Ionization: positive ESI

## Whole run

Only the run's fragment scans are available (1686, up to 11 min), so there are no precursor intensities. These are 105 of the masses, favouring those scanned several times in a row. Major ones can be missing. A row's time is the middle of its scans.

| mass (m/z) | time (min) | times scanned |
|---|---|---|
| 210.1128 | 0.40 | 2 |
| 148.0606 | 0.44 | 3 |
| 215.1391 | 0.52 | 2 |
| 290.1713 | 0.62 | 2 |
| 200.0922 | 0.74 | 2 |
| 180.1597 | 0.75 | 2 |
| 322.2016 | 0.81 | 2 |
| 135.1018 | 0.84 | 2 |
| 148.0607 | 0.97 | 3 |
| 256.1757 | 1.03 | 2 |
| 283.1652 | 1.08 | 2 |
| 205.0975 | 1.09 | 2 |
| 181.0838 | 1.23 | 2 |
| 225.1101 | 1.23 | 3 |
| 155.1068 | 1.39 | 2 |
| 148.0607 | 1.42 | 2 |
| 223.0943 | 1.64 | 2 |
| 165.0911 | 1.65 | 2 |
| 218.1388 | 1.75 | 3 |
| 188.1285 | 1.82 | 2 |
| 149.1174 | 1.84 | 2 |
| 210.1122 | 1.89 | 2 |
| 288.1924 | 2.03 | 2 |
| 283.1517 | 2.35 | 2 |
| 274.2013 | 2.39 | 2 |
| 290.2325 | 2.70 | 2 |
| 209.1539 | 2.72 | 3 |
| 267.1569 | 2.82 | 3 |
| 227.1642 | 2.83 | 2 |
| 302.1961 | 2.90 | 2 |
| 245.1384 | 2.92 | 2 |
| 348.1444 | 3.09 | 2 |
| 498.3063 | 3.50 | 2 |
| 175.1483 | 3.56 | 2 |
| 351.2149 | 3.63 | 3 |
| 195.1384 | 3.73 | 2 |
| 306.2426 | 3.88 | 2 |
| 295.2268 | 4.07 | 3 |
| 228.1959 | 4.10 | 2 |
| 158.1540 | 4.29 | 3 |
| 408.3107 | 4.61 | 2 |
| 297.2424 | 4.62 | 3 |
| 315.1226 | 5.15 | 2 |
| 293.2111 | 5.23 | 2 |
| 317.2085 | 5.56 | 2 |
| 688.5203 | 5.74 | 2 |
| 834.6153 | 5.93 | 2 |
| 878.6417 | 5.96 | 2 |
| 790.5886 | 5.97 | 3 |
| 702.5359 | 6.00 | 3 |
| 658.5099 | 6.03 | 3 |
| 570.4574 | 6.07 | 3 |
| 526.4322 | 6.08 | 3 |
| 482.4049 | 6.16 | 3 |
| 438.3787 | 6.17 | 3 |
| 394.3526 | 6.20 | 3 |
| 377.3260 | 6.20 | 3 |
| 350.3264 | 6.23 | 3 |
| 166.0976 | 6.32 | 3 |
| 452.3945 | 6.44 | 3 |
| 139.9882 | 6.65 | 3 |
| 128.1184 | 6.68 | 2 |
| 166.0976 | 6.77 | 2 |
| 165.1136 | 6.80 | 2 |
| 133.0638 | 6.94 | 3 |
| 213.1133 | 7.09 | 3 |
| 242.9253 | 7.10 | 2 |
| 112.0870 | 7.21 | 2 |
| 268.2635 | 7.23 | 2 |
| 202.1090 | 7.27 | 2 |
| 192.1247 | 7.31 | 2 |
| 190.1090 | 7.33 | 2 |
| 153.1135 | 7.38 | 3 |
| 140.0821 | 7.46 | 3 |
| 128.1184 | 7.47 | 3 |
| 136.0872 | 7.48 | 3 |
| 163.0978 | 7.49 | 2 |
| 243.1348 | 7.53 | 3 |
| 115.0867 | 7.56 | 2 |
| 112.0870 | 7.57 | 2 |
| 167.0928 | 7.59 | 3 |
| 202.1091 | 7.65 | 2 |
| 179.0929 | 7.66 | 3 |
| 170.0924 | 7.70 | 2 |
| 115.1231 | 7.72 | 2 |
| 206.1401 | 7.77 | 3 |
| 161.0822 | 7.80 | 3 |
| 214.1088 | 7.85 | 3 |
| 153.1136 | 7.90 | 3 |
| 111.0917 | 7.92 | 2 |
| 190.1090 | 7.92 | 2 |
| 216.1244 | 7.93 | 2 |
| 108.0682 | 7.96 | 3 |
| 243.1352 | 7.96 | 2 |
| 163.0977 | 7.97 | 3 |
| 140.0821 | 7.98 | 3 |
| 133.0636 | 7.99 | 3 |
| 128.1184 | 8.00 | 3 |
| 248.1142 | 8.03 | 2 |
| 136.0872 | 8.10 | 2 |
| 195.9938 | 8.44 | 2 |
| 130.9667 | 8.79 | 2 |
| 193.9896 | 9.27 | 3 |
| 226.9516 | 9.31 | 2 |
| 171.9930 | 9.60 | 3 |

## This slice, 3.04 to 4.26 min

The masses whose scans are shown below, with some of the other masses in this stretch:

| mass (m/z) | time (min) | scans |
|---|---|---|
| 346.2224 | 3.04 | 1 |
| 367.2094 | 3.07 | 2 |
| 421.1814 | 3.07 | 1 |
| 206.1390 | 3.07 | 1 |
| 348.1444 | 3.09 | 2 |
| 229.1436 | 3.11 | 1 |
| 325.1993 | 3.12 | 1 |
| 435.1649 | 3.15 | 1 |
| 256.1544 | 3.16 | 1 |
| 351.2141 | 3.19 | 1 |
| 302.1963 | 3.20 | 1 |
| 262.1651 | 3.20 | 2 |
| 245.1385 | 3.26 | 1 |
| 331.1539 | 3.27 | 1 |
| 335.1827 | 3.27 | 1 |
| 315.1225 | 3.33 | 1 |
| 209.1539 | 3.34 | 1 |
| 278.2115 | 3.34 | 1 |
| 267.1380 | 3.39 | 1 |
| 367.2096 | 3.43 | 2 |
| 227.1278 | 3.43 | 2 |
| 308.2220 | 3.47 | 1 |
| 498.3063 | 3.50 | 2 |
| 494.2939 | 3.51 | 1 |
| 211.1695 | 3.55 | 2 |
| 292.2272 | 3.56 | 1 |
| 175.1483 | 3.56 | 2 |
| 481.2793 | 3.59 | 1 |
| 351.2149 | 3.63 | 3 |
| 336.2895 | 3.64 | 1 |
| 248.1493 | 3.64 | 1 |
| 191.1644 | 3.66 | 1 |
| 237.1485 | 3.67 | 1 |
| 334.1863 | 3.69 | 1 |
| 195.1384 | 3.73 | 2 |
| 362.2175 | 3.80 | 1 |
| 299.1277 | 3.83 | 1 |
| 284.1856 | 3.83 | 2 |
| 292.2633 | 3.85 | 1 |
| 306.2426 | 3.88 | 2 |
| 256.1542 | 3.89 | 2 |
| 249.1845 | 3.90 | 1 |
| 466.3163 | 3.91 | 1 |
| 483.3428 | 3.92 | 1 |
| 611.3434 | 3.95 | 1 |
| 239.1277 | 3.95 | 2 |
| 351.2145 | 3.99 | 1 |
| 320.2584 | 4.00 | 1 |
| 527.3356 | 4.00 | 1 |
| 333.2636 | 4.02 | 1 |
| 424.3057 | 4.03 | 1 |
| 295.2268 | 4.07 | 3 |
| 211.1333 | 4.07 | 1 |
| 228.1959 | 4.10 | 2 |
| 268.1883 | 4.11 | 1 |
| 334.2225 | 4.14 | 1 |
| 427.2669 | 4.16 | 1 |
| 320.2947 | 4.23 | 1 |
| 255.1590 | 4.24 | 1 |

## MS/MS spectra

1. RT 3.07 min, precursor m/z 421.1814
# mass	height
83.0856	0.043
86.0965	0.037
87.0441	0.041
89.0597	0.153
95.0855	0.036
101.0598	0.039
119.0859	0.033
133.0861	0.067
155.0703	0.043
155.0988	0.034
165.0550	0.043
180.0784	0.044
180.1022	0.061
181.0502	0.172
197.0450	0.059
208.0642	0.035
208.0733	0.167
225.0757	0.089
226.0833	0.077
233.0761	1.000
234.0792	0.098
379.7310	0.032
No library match. No formula scored well. Low-mass fragments fit 133.0861 C6H13O3+, 89.0597 C4H9O2+.

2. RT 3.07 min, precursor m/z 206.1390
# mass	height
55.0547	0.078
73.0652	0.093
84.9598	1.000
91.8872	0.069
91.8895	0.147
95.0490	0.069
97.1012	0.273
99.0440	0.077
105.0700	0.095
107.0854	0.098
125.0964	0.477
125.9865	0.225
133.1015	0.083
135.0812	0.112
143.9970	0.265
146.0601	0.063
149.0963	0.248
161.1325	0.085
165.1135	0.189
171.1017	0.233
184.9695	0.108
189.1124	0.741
Ion C9H20NO4+, likely [M+NH4]+ of C9H16O4; structure open.

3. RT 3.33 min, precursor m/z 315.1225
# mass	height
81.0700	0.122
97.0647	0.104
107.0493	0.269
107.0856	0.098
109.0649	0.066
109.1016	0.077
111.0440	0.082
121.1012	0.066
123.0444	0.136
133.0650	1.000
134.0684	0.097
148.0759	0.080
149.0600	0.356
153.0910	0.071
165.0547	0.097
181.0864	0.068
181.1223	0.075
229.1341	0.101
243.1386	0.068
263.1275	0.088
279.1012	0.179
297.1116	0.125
Ion C18H19O5+, likely [M+H]+ of C18H18O5; structure open. (p = 0.94).
Structure candidates for C18H18O5 [M+H]+, most likely first: 5-Hydroxyenterolactone, O=C1OCC(Cc2cccc(O)c2)C1Cc1cc(O)cc(O)c1, p=0.18; 6-Hydroxyenterolactone, O=C1OCC(Cc2cccc(O)c2)C1Cc1cc(O)ccc1O, p=0.07; 4-Hydroxyenterolactone, O=C1OCC(Cc2cccc(O)c2)C1Cc1ccc(O)c(O)c1, p=0.05; none of these, p=0.70

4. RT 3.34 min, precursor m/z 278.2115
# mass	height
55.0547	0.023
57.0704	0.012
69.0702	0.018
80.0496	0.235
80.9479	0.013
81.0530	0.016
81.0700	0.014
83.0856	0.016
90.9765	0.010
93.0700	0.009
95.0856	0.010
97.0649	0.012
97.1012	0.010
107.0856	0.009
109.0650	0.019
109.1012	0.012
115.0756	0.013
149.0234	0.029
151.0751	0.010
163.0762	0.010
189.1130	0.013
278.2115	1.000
[M]+ of C17H28NO2; a weak lead is 12-pyridin-1-ium-1-yldodecanoic acid, O=C(O)CCCCCCCCCCC[n+]1ccccc1 or something close to it. (p = 0.61)

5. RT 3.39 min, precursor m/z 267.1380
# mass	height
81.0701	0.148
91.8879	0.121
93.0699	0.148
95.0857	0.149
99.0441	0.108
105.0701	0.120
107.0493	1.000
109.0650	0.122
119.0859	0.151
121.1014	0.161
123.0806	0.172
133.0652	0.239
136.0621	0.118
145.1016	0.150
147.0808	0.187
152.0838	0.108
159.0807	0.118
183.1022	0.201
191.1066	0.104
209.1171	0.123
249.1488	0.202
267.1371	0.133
Best ion formula, uncertain: C18H19O2+. (p = 0.84)

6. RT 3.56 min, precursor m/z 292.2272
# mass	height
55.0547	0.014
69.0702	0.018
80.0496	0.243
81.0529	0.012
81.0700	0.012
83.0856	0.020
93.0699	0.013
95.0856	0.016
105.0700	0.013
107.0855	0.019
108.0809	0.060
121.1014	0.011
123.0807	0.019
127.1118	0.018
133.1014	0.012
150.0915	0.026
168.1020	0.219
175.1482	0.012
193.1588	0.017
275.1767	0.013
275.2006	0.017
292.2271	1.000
Ion formula C18H30NO2+; adduct and structure open. (p = 0.99)

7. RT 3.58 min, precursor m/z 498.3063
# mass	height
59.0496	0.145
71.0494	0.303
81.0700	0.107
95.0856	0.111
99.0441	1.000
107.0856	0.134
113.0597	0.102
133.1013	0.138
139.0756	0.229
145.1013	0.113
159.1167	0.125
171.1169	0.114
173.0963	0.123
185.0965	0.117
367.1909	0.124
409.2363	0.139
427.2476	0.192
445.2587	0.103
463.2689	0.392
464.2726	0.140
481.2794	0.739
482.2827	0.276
Ion C26H44NO8+, likely [M+NH4]+ of C26H40O8; structure open. (p = 0.87)

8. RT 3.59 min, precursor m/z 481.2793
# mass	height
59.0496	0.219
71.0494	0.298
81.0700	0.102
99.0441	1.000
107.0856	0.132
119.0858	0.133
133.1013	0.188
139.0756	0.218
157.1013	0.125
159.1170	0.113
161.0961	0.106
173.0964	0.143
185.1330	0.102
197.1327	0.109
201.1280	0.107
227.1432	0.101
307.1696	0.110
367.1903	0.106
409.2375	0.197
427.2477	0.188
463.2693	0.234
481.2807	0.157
Best ion formula, uncertain: C26H41O8+. (p = 0.84)

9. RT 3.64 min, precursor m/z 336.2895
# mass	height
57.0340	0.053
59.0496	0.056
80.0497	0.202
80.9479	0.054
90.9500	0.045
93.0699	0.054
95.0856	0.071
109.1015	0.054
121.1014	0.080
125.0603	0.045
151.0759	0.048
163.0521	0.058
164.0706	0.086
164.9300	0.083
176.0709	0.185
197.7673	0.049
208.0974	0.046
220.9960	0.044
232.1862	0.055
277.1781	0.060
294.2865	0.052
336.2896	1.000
Ion formula C21H38NO2+; adduct and structure open.

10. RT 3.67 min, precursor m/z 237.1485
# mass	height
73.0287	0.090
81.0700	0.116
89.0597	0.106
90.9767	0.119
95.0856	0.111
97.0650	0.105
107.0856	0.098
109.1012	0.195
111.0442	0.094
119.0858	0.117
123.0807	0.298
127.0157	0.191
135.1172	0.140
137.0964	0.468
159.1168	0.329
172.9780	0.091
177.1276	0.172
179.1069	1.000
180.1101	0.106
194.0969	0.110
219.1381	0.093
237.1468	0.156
Ion formula C14H21O3+; adduct and structure open. (p = 1.00)

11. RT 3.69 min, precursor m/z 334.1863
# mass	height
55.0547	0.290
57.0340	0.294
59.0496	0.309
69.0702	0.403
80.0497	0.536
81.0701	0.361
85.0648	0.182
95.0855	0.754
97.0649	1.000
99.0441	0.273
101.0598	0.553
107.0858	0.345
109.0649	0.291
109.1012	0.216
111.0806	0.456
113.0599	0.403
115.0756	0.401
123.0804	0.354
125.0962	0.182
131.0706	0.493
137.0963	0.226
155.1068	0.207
Ion formula C15H28NO7+; adduct and structure open. (p = 0.98)

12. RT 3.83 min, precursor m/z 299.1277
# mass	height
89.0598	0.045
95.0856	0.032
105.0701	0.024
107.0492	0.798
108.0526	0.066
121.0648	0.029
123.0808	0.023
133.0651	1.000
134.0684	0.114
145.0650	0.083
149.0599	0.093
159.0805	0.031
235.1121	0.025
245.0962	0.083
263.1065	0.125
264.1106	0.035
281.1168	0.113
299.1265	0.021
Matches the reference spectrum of Enterolactone. Formula C18H18O4, ion [M+H]+, structure O=C1OCC(Cc2cccc(O)c2)C1Cc1cccc(O)c1. Compound class: Lignans, neolignans and related compounds / Furanoid lignans.

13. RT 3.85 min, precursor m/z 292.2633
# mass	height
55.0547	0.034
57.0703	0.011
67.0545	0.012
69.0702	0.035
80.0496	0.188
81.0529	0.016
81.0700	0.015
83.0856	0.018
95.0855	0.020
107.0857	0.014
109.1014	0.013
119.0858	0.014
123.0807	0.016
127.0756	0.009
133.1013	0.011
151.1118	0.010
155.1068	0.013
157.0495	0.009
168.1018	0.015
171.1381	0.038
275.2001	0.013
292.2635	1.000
Ion formula C19H34NO+; adduct and structure open. (p = 0.94)

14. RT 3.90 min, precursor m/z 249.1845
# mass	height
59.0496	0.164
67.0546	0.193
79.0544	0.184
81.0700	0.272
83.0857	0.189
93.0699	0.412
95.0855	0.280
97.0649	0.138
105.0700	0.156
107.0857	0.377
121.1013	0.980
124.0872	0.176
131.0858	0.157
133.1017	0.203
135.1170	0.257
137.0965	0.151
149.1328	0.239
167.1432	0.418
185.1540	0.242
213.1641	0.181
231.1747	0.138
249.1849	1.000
Ion formula C16H25O2+; adduct and structure open. (p = 0.99)

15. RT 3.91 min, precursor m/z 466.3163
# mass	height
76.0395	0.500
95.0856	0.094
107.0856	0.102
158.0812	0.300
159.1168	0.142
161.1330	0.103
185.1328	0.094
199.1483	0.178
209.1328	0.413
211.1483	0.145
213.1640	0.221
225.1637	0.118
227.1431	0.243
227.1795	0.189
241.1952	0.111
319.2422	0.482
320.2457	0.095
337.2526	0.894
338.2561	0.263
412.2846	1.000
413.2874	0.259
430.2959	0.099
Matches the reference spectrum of glycocholic acid. Formula C26H43NO6, ion [M+H]+, structure CC(CCC(O)=NCC(=O)O)C1CCC2C3C(O)CC4CC(O)CCC4(C)C3CC(O)C12C. Belongs to Lipids and lipid-like molecules / Steroids and steroid derivatives.

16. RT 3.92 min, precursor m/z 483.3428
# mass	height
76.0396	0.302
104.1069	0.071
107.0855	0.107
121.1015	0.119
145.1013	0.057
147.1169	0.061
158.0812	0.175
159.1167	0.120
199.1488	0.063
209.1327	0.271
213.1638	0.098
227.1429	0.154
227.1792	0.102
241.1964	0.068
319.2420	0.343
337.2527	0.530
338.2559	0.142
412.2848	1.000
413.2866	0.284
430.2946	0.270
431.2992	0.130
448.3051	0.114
Comes out with scan 15, and the two masses fit one molecule, C26H43NO6, as [M+H]+ there and [M+NH4]+ here. Tentative: glycocholic acid (C26H43NO6, [M+NH4]+), C1CC(C(C)CCC(O)=NCC(=O)O)C2(C)C(O)CC3C(C(O)CC4CC(O)CCC43C)C12, or a close isomer. Compound class: Steroids and steroid derivatives.

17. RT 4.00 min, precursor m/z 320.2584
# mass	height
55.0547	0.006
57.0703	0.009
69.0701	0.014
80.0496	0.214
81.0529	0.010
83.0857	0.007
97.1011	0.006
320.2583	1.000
[M]+ of C20H34NO2; a weak lead is 15-pyridin-1-ium-1-ylpentadecanoic acid, O=C(O)CCCCCCCCCCCCCC[n+]1ccccc1 or something close to it. (p = 0.68)

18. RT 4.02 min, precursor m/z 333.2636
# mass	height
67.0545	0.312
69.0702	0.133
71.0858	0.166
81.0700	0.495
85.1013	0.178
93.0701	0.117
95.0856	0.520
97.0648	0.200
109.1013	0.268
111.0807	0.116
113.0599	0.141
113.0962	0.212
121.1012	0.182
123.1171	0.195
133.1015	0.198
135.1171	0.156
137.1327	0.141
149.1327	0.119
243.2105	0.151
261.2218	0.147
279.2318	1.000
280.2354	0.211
Ion C18H37O5+, likely [M+H]+ of C18H36O5; structure open. (p = 0.96). Class: Fatty Acyls.
Structure candidates for C18H36O5 [M+H]+, most likely first: CCCCCC(O)C(O)CC(O)CCCCCCCCC(=O)O (in silico), p=0.05; 9,10,13-trihydroxystearic acid, CCCCCC(O)CCC(O)C(O)CCCCCCCC(=O)O, p=0.04; 9,12,13-trihydroxyoctadecanoic acid, CCCCCC(O)C(O)CCC(O)CCCCCCCC(=O)O (in silico), p=0.03; none of these, p=0.88

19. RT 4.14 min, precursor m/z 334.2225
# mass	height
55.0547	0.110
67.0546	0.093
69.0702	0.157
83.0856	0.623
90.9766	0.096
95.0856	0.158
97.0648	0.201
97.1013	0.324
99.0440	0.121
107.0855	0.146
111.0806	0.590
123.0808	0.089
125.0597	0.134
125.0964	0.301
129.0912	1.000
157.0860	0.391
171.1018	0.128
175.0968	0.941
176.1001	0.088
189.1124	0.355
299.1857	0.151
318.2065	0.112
Ion C16H32NO6+, likely [M+NH4]+ of C16H28O6; structure open. (p = 0.96)

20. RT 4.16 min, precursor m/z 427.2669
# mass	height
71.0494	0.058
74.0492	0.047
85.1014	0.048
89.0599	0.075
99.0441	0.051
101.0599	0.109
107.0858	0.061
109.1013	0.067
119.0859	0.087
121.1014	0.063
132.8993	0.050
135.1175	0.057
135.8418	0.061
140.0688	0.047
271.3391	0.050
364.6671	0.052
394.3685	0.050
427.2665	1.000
Ion C21H40NaO7+, likely [M+Na]+ of C21H40O7; structure open. (p = 0.91) Class: Fatty Acyls. Another ion of the same compound would help confirm this.

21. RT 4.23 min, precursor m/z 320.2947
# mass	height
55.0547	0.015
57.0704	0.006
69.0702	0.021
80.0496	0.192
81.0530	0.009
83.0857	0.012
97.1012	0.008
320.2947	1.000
Ion C21H38NO+, likely [M]+ of C21H38NO; structure open. (p = 0.85). Class: Pyridines and derivatives.
Structure candidates for C21H38NO [M]+, most likely first: 16-pyridin-1-ium-1-ylhexadecan-1-ol, OCCCCCCCCCCCCCCCC[n+]1ccccc1, p=0.16; none of these, p=0.84

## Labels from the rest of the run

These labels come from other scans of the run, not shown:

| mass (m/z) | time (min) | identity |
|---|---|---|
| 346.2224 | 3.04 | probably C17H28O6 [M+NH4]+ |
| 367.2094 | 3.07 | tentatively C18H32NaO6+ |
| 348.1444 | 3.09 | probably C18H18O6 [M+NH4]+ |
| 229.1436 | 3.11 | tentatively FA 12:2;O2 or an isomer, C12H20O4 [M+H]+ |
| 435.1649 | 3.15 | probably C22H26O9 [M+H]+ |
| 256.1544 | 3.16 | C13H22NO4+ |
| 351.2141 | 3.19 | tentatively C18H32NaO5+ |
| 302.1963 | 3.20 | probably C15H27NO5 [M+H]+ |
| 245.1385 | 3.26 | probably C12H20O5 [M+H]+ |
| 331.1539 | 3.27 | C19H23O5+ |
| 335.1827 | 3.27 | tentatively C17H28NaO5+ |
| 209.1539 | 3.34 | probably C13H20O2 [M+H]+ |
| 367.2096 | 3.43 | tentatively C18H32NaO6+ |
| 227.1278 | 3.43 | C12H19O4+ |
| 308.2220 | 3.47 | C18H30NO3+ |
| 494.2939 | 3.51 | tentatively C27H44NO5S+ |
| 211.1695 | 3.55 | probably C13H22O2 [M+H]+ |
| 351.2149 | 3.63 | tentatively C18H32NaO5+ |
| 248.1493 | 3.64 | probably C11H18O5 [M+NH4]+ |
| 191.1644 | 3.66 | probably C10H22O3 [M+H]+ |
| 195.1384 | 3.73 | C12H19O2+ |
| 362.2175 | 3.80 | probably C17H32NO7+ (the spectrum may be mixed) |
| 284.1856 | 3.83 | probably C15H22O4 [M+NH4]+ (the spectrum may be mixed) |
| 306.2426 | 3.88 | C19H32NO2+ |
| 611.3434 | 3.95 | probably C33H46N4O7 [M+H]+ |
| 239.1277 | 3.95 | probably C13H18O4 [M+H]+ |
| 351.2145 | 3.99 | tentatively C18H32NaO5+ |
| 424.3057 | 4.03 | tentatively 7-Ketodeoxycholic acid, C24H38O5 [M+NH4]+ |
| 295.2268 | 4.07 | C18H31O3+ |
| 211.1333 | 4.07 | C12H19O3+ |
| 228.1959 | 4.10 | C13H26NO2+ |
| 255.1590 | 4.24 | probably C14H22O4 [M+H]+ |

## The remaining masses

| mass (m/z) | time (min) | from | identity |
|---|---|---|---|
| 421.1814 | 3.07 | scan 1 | no label |
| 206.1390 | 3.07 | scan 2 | probably C9H16O4 [M+NH4]+ |
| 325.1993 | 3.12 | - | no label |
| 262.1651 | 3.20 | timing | probably [M+NH4]+ of the molecule that gives 245.1385 (C12H20O5) |
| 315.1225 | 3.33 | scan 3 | probably C18H18O5 [M+H]+ |
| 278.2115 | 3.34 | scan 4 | tentatively 12-pyridin-1-ium-1-yldodecanoic acid or an isomer, C17H28NO2 [M]+ |
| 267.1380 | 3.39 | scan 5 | tentatively C18H19O2+ |
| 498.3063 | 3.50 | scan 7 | probably C26H40O8 [M+NH4]+ |
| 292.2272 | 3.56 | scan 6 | C18H30NO2+ |
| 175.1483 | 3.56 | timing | probably [M+H-2H2O]+ of the molecule that gives 211.1695 (C13H22O2) |
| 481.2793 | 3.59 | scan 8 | tentatively C26H41O8+ |
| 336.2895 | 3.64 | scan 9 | probably C21H38NO2+ |
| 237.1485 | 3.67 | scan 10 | C14H21O3+ |
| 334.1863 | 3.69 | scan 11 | C15H28NO7+ |
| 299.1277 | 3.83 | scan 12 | putatively Enterolactone, C18H18O4 [M+H]+ |
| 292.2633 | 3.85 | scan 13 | C19H34NO+ |
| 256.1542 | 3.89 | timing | probably [M+NH4]+ of the molecule that gives 239.1277 (C13H18O4) |
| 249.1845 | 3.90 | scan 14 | C16H25O2+ |
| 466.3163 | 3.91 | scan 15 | putatively glycocholic acid, C26H43NO6 [M+H]+ |
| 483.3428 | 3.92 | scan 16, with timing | probably [M+NH4]+ of the molecule that gives 466.3163 (putatively glycocholic acid) |
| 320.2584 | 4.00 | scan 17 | tentatively 15-pyridin-1-ium-1-ylpentadecanoic acid or an isomer, C20H34NO2 [M]+ |
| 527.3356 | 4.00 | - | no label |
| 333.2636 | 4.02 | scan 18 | probably C18H36O5 [M+H]+ |
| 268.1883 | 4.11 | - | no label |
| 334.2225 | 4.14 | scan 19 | probably C16H28O6 [M+NH4]+ |
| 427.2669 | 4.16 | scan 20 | probably C21H40O7 [M+Na]+ |
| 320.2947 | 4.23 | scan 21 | probably C21H38NO [M]+ |

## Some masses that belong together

- At 3.26 min, 2 masses probably come from one molecule, C12H20O5: 245.1385 [M+H]+ and 262.1651 [M+NH4]+.
- At 3.55 min, 2 masses probably come from one molecule, C13H22O2: 211.1695 [M+H]+ and 175.1483 [M+H-2H2O]+.
- At 3.91 min, 2 masses probably come from one molecule, putatively glycocholic acid (C26H43NO6): 466.3163 [M+H]+ and 483.3428 [M+NH4]+.
- At 3.95 min, 2 masses probably come from one molecule, C13H18O4: 239.1277 [M+H]+ and 256.1542 [M+NH4]+.